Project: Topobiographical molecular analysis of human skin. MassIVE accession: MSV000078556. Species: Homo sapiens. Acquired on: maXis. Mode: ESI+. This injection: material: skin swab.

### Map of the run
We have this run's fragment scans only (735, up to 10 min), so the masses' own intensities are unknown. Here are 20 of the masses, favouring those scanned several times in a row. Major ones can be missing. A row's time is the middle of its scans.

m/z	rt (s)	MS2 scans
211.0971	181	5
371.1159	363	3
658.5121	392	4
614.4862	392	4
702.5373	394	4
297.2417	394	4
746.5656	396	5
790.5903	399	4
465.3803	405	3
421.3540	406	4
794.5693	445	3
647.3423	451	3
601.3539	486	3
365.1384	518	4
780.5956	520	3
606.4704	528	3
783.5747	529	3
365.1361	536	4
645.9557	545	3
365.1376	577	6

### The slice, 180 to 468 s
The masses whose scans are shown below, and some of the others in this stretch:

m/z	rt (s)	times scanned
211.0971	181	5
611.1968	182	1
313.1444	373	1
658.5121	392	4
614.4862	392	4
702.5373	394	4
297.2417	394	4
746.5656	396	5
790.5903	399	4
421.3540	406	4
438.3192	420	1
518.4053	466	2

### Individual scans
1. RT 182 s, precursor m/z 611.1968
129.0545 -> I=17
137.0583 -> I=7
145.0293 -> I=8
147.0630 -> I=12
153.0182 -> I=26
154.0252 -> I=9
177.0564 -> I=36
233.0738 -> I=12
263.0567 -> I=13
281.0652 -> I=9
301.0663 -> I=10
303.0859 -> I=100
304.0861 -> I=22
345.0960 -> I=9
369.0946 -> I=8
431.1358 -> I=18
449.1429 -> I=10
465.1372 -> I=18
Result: Hesperidin, COc1ccc(C2CC(=O)c3c(O)cc(OC4OC(COC5OC(C)C(O)C(O)C5O)C(O)C(O)C4O)cc3O2)cc1O or a close isomer (C28H34O15, [M+H]+). Estimated probability 0.93.
Peak formulas, by exact mass: 465.1372 C22H25O11+ | 449.1429 C22H25O10+ | 369.0946 C20H17O7+ | 345.0960 C18H17O7+ | 303.0859 C16H15O6+ | 281.0652 C13H13O7+ | 263.0567 C6H15O11+ | 153.0182 C7H5O4+ | 147.0630 C6H11O4+ | 145.0293 C9H5O2+ | 137.0583 C8H9O2+ | 129.0545 C6H9O3+
Structure candidates for C28H34O15 [M+H]+, most likely first: 0.27 Hesperidin, COc1ccc(C2CC(=O)c3c(O)cc(OC4OC(COC5OC(C)C(O)C(O)C5O)C(O)C(O)C4O)cc3O2)cc1O | 0.13 Neohesperidin, COc1ccc(C2CC(=O)c3c(O)cc(OC4OC(CO)C(O)C(O)C4OC4OC(C)C(O)C(O)C4O)cc3O2)cc1O | 0.04 COc1cc(C2CC(=O)c3c(O)cc(OC4OC(CO)C(O)C(O)C4OC4OC(C)C(O)C(O)C4O)cc3O2)ccc1O | 0.04 Clematin, COc1cc(C2CC(=O)c3c(O)cc(OC4OC(COC5OC(C)C(O)C(O)C5O)C(O)C(O)C4O)cc3O2)ccc1O | 0.04 COc1ccc(C=CC(=O)c2c(O)cc(OC3OC(CO)C(O)C(O)C3OC3OC(C)C(O)C(O)C3O)cc2O)cc1O | 0.48 other

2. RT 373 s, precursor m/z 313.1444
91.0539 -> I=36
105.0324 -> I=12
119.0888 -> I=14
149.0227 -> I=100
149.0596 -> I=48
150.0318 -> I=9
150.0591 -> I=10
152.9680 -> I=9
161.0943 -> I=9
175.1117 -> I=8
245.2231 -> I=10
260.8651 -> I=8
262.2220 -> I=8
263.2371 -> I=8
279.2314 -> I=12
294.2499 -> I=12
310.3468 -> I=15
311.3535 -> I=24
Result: The ion is C19H21O4+. Estimated probability 0.94. Likely class: Benzene and substituted derivatives.
Peak formulas, by exact mass: 175.1117 C12H15O+ | 161.0943 C11H13O+ | 149.0596 C9H9O2+ | 149.0227 C8H5O3+ | 105.0324 C7H5O+ | 91.0539 C7H7+
Structure candidates for C19H20O4 [M+H]+, most likely first: 0.25 Benzyl butyl phthalate, CCCCOC(=O)c1ccccc1C(=O)OCc1ccccc1 | 0.13 1-O-ethyl 2-O-(3-phenylpropyl) benzene-1,2-dicarboxylate, CCOC(=O)c1ccccc1C(=O)OCCCc1ccccc1 | 0.04 2-(1-phenylpentoxycarbonyl)benzoic acid, CCCCC(OC(=O)c1ccccc1C(=O)O)c1ccccc1 | 0.58 other

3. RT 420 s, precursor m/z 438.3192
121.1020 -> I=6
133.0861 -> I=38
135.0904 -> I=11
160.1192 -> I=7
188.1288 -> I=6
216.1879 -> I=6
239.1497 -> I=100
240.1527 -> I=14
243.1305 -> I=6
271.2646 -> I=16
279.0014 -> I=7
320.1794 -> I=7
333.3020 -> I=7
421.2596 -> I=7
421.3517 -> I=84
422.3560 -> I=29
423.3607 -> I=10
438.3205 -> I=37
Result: C23H45NNaO5+; most likely C23H45NO5 as [M+Na]+. No structure assigned. Estimated probability 0.90. Likely class: Fatty Acyls. This ion alone may not settle the call.
Peak formulas, by exact mass: 438.3205 precursor | 271.2646 C17H35O2+ | 188.1288 C9H18NO3+ | 121.1020 C9H13+

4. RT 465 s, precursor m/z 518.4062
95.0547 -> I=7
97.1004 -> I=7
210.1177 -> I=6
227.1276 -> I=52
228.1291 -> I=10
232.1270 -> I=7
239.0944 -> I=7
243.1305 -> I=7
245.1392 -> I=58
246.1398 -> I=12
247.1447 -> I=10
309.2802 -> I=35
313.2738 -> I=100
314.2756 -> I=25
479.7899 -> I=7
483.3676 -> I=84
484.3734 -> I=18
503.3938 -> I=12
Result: The ion is C28H56NO7+. Estimated probability 0.94. Likely class: Glycerolipids.
Peak formulas, by exact mass: 483.3676 C28H51O6+ (H2O + NH3 lost) | 313.2738 C19H37O3+ | 309.2802 C20H37O2+ | 227.1276 C12H19O4+ | 97.1004 C7H13+

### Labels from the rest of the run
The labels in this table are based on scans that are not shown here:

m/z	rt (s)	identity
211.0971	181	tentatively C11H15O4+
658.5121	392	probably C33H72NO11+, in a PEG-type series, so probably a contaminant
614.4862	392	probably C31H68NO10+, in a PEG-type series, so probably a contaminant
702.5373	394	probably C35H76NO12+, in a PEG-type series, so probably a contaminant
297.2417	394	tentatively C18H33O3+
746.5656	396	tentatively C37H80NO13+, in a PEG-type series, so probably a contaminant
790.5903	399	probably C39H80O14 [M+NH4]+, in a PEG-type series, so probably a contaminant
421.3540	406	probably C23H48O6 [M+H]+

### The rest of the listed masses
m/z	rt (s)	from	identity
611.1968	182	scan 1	Hesperidin or an isomer, C28H34O15 [M+H]+
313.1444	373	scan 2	C19H21O4+
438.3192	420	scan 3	probably C23H45NO5 [M+Na]+
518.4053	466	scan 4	C28H56NO7+